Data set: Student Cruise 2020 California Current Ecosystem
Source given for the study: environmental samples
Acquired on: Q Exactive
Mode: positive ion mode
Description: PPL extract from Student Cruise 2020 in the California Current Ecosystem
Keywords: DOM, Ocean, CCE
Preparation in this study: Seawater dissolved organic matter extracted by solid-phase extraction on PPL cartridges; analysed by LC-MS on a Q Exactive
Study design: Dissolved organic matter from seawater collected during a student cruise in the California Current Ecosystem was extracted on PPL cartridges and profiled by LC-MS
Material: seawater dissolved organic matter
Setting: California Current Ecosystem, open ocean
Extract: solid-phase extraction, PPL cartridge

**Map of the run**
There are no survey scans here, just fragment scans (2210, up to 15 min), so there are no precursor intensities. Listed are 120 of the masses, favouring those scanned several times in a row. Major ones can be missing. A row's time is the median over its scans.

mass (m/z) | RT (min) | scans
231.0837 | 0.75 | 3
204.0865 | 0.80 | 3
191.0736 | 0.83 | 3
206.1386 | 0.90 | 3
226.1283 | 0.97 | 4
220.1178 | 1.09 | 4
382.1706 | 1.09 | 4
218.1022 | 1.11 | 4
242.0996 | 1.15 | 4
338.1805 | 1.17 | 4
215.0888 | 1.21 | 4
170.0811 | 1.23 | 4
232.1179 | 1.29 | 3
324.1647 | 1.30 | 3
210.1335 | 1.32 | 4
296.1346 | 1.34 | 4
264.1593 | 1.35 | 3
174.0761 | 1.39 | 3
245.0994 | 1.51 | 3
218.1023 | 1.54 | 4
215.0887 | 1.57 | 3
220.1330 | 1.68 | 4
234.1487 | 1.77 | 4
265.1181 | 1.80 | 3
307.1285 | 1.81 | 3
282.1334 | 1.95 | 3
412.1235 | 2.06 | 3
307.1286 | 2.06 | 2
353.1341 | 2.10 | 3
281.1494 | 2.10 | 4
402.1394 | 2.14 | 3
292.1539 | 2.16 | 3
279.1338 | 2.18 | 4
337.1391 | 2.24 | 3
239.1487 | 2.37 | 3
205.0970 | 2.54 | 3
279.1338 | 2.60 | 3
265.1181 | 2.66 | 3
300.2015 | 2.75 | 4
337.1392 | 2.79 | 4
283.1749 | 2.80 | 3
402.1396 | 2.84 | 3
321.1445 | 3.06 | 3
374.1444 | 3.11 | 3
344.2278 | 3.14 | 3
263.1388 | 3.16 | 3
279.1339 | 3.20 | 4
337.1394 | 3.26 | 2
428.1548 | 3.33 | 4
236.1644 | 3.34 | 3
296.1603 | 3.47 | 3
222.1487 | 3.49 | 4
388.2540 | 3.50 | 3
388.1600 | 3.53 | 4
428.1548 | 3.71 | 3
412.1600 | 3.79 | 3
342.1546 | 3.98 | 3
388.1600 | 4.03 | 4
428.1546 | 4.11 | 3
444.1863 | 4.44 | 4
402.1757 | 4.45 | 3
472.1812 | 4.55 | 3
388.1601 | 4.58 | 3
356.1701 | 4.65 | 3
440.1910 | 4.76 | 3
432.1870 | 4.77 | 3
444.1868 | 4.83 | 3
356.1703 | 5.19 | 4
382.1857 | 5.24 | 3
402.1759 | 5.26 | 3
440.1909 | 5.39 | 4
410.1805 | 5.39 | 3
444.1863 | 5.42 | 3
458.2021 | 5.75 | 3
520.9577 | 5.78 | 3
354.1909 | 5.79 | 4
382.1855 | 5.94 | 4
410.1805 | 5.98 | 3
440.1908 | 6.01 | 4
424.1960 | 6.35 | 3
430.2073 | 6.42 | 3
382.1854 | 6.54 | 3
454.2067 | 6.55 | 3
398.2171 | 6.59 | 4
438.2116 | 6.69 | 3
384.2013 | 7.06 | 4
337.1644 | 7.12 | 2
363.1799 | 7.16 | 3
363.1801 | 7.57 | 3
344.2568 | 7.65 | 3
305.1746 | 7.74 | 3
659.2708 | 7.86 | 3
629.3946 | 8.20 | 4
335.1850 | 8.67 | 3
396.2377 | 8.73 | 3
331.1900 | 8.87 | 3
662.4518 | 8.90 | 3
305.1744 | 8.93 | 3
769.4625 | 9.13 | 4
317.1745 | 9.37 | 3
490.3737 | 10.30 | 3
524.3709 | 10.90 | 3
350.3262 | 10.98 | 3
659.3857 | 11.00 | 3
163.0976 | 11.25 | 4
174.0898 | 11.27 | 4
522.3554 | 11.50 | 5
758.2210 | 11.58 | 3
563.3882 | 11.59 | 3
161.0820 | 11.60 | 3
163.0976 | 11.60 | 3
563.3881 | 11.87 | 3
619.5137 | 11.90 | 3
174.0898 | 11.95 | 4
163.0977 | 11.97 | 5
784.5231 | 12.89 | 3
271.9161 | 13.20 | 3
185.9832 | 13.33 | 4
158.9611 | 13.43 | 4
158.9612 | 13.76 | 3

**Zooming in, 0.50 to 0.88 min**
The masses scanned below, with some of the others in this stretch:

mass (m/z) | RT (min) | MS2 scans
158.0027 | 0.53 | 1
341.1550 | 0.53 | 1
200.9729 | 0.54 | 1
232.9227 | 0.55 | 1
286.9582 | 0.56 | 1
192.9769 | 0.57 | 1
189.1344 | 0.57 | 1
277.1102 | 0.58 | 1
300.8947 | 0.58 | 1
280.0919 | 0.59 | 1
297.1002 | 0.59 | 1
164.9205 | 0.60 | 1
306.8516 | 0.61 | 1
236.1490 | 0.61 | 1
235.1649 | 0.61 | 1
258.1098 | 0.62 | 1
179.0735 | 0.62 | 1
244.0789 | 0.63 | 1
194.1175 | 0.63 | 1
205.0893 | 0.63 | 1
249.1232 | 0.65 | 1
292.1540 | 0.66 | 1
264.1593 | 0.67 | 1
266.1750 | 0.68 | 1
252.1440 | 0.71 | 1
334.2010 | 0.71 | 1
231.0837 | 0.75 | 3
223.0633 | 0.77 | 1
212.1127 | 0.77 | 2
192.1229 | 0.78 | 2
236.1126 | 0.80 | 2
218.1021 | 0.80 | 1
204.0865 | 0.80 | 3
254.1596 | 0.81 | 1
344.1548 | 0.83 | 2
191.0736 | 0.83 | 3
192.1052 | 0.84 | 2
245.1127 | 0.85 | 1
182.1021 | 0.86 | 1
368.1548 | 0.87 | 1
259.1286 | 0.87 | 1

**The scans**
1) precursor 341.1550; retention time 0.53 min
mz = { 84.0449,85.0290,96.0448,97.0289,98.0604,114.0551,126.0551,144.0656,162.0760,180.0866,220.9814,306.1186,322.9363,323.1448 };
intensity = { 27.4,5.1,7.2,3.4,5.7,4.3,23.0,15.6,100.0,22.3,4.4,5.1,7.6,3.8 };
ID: Likely formula C12H24N2O9 ([M+H]+, ion C12H25N2O9+).
Fragment ions: 306.1186 C12H20NO8+ (loss of H2O + NH3); 180.0866 C6H14NO5+ (loss of C6H11NO4); 162.0760 C6H12NO4+ (loss of C6H13NO5); 144.0656 C6H10NO3+ (loss of C6H15NO6); 126.0551 C6H8NO2+; 114.0551 C5H8NO2+; 98.0604 C5H8NO+; 96.0448 C5H6NO+; 85.0290 C4H5O2+; 84.0449 C4H6NO+

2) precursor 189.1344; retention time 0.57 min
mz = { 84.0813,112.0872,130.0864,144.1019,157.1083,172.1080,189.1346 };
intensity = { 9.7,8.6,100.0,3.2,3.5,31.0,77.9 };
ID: Likely formula C7H16N4O2 ([M+H]+, ion C7H17N4O2+). Likely class: Carboxylic acids and derivatives.
Possible structures for C7H16N4O2 [M+H]+ (probability): Arginine methyl ester, COC(=O)C(N)CCCN=C(N)N 29%; other 71%
Fragment ions: 189.1346 C7H17N4O2+ precursor; 172.1080 C7H14N3O2+ (loss of NH3); 130.0864 C6H12NO2+ (loss of CH5N3); 112.0872 C5H10N3+ (loss of C2H7NO2); 84.0813 C5H10N+ (loss of C2H7N3O2)

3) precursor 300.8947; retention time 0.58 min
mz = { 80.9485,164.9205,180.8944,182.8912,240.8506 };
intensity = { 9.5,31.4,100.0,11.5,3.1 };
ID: Reads as inorganic or metal-containing ion.

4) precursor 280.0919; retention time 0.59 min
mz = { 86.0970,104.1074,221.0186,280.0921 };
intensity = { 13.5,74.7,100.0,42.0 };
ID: Glycero-3-phosphocholine, C[N+](C)(C)CCOP(=O)([O-])OCC(O)CO; C8H20NO6P, [M+Na]+. No standard was run.
Possible structures for C8H20NO6P [M+Na]+ (probability): Glycero-3-phosphocholine, C[N+](C)(C)CCOP(=O)([O-])OCC(O)CO 98%; other 2%
Fragment ions: 280.0921 C8H20NNaO6P+ precursor; 221.0186 C5H11NaO6P+ (loss of C3H9N); 104.1074 C5H14NO+ choline; 86.0970 C5H12N+ (loss of C3H8NaO6P)

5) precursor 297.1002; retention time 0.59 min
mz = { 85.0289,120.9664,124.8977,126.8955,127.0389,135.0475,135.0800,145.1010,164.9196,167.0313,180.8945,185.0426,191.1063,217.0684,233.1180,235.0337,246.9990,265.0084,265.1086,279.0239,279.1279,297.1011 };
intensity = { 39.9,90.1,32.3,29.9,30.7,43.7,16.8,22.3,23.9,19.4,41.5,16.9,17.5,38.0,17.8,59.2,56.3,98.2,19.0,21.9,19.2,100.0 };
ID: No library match. Formula: undetermined. Losses from the precursor: C6H10O5 to 135.0475. Low-mass fragments fit 127.0389 C6H7O3+, 85.0289 C4H5O2+.

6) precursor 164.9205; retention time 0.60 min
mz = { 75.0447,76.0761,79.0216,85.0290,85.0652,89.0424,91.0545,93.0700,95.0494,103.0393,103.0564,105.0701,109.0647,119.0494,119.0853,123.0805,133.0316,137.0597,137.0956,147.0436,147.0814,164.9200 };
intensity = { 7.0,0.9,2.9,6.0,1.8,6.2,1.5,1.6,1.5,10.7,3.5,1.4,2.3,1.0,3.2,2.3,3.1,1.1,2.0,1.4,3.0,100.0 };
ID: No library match. Formula: undetermined.

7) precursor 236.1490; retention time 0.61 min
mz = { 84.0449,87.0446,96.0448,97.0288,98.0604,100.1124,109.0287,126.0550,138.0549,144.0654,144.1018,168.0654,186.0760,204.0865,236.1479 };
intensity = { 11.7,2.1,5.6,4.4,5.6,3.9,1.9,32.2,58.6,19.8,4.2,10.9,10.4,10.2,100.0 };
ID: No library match. Formula: undetermined. Low-mass fragments fit 100.1124 C6H14N+.

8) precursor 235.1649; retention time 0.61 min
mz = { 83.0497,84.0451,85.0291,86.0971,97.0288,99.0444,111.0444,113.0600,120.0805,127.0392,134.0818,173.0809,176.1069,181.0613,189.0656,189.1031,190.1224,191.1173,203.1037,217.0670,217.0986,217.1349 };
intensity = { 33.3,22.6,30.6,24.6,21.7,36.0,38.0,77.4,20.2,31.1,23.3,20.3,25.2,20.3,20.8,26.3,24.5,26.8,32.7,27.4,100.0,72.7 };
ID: Ion formula probably C10H23N2O4+. This spectrum alone may not be enough to confirm it.
Possible structures for C10H22N2O4 [M+H]+ (probability): 1-(5-aminopentylamino)-3,4,5-trihydroxypentan-2-one, NCCCCCNCC(=O)C(O)C(O)CO 25%; other 75%
Fragment ions: 134.0818 C5H12NO3+ (loss of C5H11NO); 127.0392 C6H7O3+; 120.0805 C8H10N+; 113.0600 C6H9O2+; 111.0444 C6H7O2+; 99.0444 C5H7O2+; 97.0288 C5H5O2+; 86.0971 C5H12N+ (loss of C5H11NO4); 85.0291 C4H5O2+; 84.0451 C4H6NO+; 83.0497 C5H7O+

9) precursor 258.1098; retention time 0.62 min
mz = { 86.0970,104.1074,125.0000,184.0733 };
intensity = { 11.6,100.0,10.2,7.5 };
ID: Appears at about the same time as scan 4, and the two masses fit one molecule, C8H20NO6P, as [M+Na]+ there and [M+H]+ here. Without that clue: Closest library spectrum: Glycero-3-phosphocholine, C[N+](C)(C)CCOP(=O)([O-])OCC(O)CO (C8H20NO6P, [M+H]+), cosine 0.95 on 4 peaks; too weak to name it. Candidate ion formulas, none certain: C8H21NO6P+ 0.72; C13H17NNaO3+ 0.08; C10H21KNO4+ 0.08. If C8H21NO6P+: peaks explained: 184.0733 C5H15NO4P+, 125.0000 C2H6O4P+, 104.1074 C5H14NO+, 86.0970 C5H12N+.

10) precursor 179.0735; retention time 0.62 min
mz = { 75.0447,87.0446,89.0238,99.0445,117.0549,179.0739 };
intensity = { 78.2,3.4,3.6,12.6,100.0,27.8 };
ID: Likely formula C7H15O3S ([M]+, ion C7H15O3S+).
Possible structures for C7H15O3S [M]+ (probability): (4-carboxy-3-hydroxybutyl)-dimethylsulfanium, C[S+](C)CCC(O)CC(=O)O 8%; COC(=O)CC(O)C[S+](C)C (in silico) 7%; COC(=O)C(O)CC[S+](C)C (in silico) 6%; other 79%
Fragment ions: 179.0739 C7H15O3S+ precursor; 117.0549 C5H9O3+ (loss of C2H6S); 99.0445 C5H7O2+; 75.0447 C3H7O2+ (loss of C4H8OS)

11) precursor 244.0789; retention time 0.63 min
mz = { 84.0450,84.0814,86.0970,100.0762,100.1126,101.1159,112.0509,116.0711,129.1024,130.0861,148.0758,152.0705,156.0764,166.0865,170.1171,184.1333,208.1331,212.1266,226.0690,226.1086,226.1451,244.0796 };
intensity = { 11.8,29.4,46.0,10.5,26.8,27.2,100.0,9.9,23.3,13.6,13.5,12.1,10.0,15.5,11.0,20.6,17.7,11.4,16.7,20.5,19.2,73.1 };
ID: Ion formula probably C8H15NNaO6+. This ion alone may not settle the call.

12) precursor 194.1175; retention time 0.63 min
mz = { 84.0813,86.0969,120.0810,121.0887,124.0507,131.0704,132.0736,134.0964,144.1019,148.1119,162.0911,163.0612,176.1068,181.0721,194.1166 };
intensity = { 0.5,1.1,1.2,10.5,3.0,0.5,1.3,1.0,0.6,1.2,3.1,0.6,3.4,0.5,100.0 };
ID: Ion formula C11H16NO2+; adduct and structure open.
Fragment ions: 194.1166 C11H16NO2+ precursor; 176.1068 C11H14NO+ (loss of H2O); 162.0911 C10H12NO+ (loss of CH4O); 148.1119 C10H14N+ (loss of CH2O2); 144.1019 C7H14NO2+ (loss of C4H2); 134.0964 C9H12N+ (loss of C2H4O2); 121.0887 C8H11N+•; 120.0810 C8H10N+ (loss of C3H6O2); 86.0969 C5H12N+ (loss of C6H4O2); 84.0813 C5H10N+ (loss of C6H6O2)

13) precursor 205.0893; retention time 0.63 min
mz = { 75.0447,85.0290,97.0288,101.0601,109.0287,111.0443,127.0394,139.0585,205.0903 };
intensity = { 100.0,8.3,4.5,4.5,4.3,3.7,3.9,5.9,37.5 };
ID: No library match. Candidate ion formulas, none certain: C9H17O3S+ 0.82. If C9H17O3S+: fragments: 139.0585 C8H11S+, 109.0287 C6H5O2+, 101.0601 C5H9O2+, 97.0288 C5H5O2+, 85.0290 C4H5O2+, 75.0447 C3H7O2+.

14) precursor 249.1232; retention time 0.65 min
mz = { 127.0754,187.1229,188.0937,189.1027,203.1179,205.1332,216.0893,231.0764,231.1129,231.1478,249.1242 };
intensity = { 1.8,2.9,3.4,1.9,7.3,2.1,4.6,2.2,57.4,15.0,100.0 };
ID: Likely formula C13H16N2O3 ([M+H]+, ion C13H17N2O3+).
Possible structures for C13H16N2O3 [M+H]+ (probability): Cc1c(N)c(O)c2c(C)c3n(c2c1O)CCC3O 5%; Cc1c(CO)c2c(n1C)C(=O)C=C(N(C)C)C2=O 5%; CC1=C(N2CC2)C(=O)C(CCO)=C(N2CC2)C1=O 3%; other 87%
Fragment ions: 249.1242 C13H17N2O3+ precursor; 231.1129 C13H15N2O2+ (loss of H2O); 203.1179 C12H15N2O+ (loss of CH2O2); 187.1229 C12H15N2+ (loss of CH2O3)

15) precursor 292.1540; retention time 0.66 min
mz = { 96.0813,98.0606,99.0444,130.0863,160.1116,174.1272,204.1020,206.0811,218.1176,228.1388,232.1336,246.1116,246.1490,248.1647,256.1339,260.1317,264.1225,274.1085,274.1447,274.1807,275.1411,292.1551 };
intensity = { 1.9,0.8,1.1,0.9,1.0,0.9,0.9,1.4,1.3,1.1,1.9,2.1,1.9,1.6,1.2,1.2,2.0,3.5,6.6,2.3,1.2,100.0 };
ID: Ion formula C16H22NO4+; adduct and structure open.
Fragment ions: 292.1551 C16H22NO4+ precursor; 274.1447 C16H20NO3+ (loss of H2O); 256.1339 C16H18NO2+ (loss of 2 H2O); 248.1647 C15H22NO2+ (loss of CO2); 246.1490 C15H20NO2+ (loss of CH2O2); 232.1336 C14H18NO2+ (loss of C2H4O2); 228.1388 C15H18NO+ (loss of CH2O2 + H2O); 218.1176 C13H16NO2+ (loss of C3H6O2); 206.0811 C11H12NO3+ (loss of C5H10O); 204.1020 C12H14NO2+ (loss of C4H8O2); 160.1116 C11H14N+ (loss of C5H8O4); 130.0863 C6H12NO2+ (loss of C10H10O2); 99.0444 C5H7O2+ (loss of C11H15NO2); 98.0606 C5H8NO+ (loss of C11H14O3); 96.0813 C6H10N+ (loss of C10H12O4)

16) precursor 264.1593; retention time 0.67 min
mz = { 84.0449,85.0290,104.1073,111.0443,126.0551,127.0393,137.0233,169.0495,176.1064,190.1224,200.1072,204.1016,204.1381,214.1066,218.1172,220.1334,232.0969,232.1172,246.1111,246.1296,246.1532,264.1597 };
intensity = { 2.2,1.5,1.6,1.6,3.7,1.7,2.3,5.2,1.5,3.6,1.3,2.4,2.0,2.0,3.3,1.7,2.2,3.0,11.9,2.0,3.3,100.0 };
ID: Likely formula C15H21NO3 ([M+H]+, ion C15H22NO3+).

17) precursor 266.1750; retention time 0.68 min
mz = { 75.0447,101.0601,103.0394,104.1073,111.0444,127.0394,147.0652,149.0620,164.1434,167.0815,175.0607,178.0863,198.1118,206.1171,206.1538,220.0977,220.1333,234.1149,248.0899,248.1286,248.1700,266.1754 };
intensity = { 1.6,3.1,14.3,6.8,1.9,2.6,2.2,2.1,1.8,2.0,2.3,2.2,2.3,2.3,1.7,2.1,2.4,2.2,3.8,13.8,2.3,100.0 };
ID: Ion formula probably C15H24NO3+.
Fragment ions: 266.1754 C15H24NO3+ precursor; 220.1333 C13H18NO2+ (loss of C2H6O); 206.1538 C13H20NO+ (loss of C2H4O2); 178.0863 C10H12NO2+ (loss of C5H12O); 164.1434 C11H18N+ (loss of C4H6O3); 127.0394 C6H7O3+ (loss of C9H17N); 111.0444 C6H7O2+ (loss of C9H17NO); 104.1073 C5H14NO+ (loss of C10H10O2); 103.0394 C4H7O3+ (loss of C11H17N); 101.0601 C5H9O2+ (loss of C10H15NO); 75.0447 C3H7O2+ (loss of C12H17NO)

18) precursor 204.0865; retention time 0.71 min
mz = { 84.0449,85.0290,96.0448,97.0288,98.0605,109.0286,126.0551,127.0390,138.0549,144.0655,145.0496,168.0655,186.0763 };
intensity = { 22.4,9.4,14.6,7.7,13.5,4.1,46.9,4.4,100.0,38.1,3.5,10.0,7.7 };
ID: Ion formula C8H14NO5+; adduct and structure open. Likely class: Organooxygen compounds. May be an in-source fragment.
Fragment ions: 186.0763 C8H12NO4+ (loss of H2O); 168.0655 C8H10NO3+ (loss of 2 H2O); 144.0655 C6H10NO3+ (loss of C2H4O2); 138.0549 C7H8NO2+; 127.0390 C6H7O3+ (loss of C2H7NO2); 126.0551 C6H8NO2+ (loss of C2H6O3); 109.0286 C6H5O2+; 98.0605 C5H8NO+ (loss of C3H6O4); 97.0288 C5H5O2+ (loss of C3H9NO3); 96.0448 C5H6NO+ (loss of C3H8O4); 85.0290 C4H5O2+ (loss of C4H9NO3); 84.0449 C4H6NO+ (loss of C4H8O4)

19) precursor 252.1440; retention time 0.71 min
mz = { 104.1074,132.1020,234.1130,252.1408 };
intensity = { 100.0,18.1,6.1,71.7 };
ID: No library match. Candidate ion formulas, none certain: C10H22NO6+ 0.90. Low-mass fragments fit 132.1020 C6H14NO2+, 104.1074 C5H14NO+. Often a marker: 104.1074 (choline); isomers are possible.

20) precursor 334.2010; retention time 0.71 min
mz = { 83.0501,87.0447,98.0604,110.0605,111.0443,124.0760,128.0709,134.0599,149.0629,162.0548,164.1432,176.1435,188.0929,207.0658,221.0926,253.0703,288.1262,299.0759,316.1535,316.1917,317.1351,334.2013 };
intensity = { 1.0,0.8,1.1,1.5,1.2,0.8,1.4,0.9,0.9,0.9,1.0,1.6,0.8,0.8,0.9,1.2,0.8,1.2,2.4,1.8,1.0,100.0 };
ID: Ion formula probably C19H28NO4+.
Fragment ions: 334.2013 C19H28NO4+ precursor; 316.1917 C19H26NO3+ (loss of H2O); 207.0658 C11H11O4+ (loss of C8H17N); 188.0929 C8H14NO4+ (loss of C11H14); 176.1435 C12H18N+ (loss of C7H10O4); 164.1432 C11H18N+ (loss of C8H10O4); 162.0548 C9H8NO2+ (loss of C10H20O2); 134.0599 C8H8NO+; 128.0709 C6H10NO2+; 124.0760 C7H10NO+; 111.0443 C6H7O2+; 110.0605 C6H8NO+; 98.0604 C5H8NO+; 87.0447 C4H7O2+; 83.0501 C5H7O+

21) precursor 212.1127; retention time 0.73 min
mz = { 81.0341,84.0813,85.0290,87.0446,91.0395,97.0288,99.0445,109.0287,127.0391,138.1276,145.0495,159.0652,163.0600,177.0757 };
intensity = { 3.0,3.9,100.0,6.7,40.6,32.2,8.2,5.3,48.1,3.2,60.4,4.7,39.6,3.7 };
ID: Tentatively Methyl beta-galactoside, COC1OC(CO)C(O)C(O)C1O or a related isomer (C7H14O6, [M+NH4]+). Likely class: Organooxygen compounds.
Fragment ions: 163.0600 C6H11O5+; 159.0652 C7H11O4+ (loss of 2 H2O + NH3); 145.0495 C6H9O4+; 127.0391 C6H7O3+; 109.0287 C6H5O2+; 99.0445 C5H7O2+; 97.0288 C5H5O2+; 91.0395 C3H7O3+ (loss of C4H11NO3); 87.0446 C4H7O2+; 85.0290 C4H5O2+

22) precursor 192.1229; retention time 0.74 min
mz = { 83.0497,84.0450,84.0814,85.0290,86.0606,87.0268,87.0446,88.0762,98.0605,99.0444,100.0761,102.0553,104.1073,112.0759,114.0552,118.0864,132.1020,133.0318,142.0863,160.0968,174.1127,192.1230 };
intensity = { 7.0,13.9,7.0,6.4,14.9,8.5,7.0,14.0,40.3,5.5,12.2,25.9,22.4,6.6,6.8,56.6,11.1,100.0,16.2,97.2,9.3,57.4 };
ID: Likely formula C8H17NO4 ([M+H]+, ion C8H18NO4+). Likely class: Organooxygen compounds.
Fragment ions: 192.1230 C8H18NO4+ precursor; 174.1127 C8H16NO3+ (loss of H2O); 160.0968 C7H14NO3+ (loss of CH4O); 142.0863 C7H12NO2+; 132.1020 C6H14NO2+ (loss of C2H4O2); 118.0864 C5H12NO2+ (loss of C3H6O2); 114.0552 C5H8NO2+; 112.0759 C6H10NO+; 104.1073 C5H14NO+ (loss of C3H4O3); 102.0553 C4H8NO2+ (loss of C4H10O2); 100.0761 C5H10NO+ (loss of C3H8O3); 99.0444 C5H7O2+; 98.0605 C5H8NO+; 88.0762 C4H10NO+ (loss of C4H8O3); 87.0446 C4H7O2+ (loss of C4H11NO2); 86.0606 C4H8NO+ (loss of C4H10O3); 85.0290 C4H5O2+; 84.0814 C5H10N+ (loss of C3H8O4); 84.0450 C4H6NO+; 83.0497 C5H7O+

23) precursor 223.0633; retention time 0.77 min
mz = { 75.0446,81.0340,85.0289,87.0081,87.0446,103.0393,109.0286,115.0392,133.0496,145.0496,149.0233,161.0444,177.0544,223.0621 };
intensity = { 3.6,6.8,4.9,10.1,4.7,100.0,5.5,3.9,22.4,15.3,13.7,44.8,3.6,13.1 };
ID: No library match. Formula: undetermined. Low-mass fragments fit 103.0393 C4H7O3+, 87.0081 C3H3O3+, 81.0340 C5H5O+.

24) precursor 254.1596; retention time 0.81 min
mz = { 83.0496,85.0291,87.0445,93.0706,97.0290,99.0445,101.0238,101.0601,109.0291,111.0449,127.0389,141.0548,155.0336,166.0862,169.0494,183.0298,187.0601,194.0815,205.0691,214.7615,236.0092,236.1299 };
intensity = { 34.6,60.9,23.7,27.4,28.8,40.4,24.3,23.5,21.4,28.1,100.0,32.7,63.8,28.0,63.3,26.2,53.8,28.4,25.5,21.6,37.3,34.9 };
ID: Ion formula probably C10H24NO6+. This spectrum alone may not be enough to confirm it.
Fragment ions: 166.0862 C9H12NO2+; 141.0548 C7H9O3+; 127.0389 C6H7O3+; 111.0449 C6H7O2+; 109.0291 C6H5O2+; 101.0601 C5H9O2+; 101.0238 C4H5O3+; 99.0445 C5H7O2+; 97.0290 C5H5O2+; 93.0706 C7H9+; 87.0445 C4H7O2+; 85.0291 C4H5O2+; 83.0496 C5H7O+

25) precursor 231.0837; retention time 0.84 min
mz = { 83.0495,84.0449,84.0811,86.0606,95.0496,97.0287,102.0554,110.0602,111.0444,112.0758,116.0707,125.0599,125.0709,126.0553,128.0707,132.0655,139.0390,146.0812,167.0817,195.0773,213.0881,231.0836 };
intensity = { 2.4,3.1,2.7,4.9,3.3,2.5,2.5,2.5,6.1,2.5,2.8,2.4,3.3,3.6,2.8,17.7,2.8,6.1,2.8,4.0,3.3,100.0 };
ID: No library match. Formula: undetermined. Low-mass fragments fit 167.0817 C8H11N2O2+, 128.0707 C6H10NO2+, 126.0553 C6H8NO2+, 125.0709 C6H9N2O+, 112.0758 C6H10NO+, 110.0602 C6H8NO+, 102.0554 C4H8NO2+, 95.0496 C6H7O+, 84.0811 C5H10N+. Often a marker: 84.0811 (lysine or pipecolate immonium); isomers are possible.

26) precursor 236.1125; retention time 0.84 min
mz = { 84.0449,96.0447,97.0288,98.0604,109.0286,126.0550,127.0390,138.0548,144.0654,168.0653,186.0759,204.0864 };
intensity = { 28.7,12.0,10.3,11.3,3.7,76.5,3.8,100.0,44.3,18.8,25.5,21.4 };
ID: [M+H]+ of C9H17NO6; probably Methyl 2-acetamido-2-deoxy-glucopyranoside, COC1OC(CO)C(O)C(O)C1NC(C)=O or a near isomer. Likely class: Organooxygen compounds.
Fragment ions: 204.0864 C8H14NO5+ (loss of CH4O); 186.0759 C8H12NO4+; 168.0653 C8H10NO3+; 144.0654 C6H10NO3+ (loss of C3H8O3); 138.0548 C7H8NO2+; 126.0550 C6H8NO2+; 98.0604 C5H8NO+ (loss of C4H10O5); 97.0288 C5H5O2+; 96.0447 C5H6NO+; 84.0449 C4H6NO+ (loss of C5H12O5)

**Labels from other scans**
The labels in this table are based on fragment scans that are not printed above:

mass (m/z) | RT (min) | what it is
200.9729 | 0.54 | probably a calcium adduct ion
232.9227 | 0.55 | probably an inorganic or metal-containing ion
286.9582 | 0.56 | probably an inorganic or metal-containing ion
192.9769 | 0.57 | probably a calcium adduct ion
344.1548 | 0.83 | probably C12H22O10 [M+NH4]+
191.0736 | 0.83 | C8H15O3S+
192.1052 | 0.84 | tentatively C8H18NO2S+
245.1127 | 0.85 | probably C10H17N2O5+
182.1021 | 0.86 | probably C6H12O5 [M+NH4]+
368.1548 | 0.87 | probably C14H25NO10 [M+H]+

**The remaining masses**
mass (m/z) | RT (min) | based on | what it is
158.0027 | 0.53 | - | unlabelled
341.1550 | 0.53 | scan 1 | probably C12H24N2O9 [M+H]+
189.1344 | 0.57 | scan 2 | probably C7H16N4O2 [M+H]+
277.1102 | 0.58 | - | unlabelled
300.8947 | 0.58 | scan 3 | probably an inorganic or metal-containing ion
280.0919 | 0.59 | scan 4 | Glycero-3-phosphocholine, C8H20NO6P [M+Na]+
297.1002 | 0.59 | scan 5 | unlabelled
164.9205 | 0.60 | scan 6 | unlabelled
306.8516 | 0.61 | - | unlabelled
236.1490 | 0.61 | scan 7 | unlabelled
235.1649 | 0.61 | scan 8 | tentatively C10H23N2O4+
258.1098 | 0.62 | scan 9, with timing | probably [M+H]+ of the molecule that gives 280.0919 (Glycero-3-phosphocholine)
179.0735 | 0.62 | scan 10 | probably C7H15O3S [M]+
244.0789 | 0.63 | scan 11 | tentatively C8H15NNaO6+
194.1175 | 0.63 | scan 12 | C11H16NO2+
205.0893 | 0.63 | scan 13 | unlabelled
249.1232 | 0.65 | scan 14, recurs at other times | probably C13H16N2O3 [M+H]+ (perhaps background, or a peak's tail)
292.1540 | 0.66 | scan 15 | C16H22NO4+
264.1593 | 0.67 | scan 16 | probably C15H21NO3 [M+H]+
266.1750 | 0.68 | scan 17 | tentatively C15H24NO3+
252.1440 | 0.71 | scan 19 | unlabelled
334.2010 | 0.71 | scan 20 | tentatively C19H28NO4+
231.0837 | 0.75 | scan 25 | unlabelled
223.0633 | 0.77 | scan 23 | unlabelled
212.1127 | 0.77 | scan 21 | tentatively Methyl beta-galactoside or an isomer, C7H14O6 [M+NH4]+
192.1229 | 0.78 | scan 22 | probably C8H17NO4 [M+H]+
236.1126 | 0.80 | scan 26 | likely Methyl 2-acetamido-2-deoxy-glucopyranoside or an isomer, C9H17NO6 [M+H]+
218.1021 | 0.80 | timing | probably [M+H-H2O]+ of the molecule that gives 236.1126 (likely Methyl 2-acetamido-2-deoxy-glucopyranoside or an isomer)
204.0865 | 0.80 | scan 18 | C8H14NO5+
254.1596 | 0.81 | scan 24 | tentatively C10H24NO6+
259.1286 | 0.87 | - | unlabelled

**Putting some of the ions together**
- At 0.59 min, 2 masses probably come from one molecule, Glycero-3-phosphocholine (C8H20NO6P): 280.0919 [M+Na]+ and 258.1098 [M+H]+.
- At 0.80 min, 2 masses probably come from one molecule, likely Methyl 2-acetamido-2-deoxy-glucopyranoside or an isomer (C9H17NO6): 236.1126 [M+H]+ and 218.1021 [M+H-H2O]+.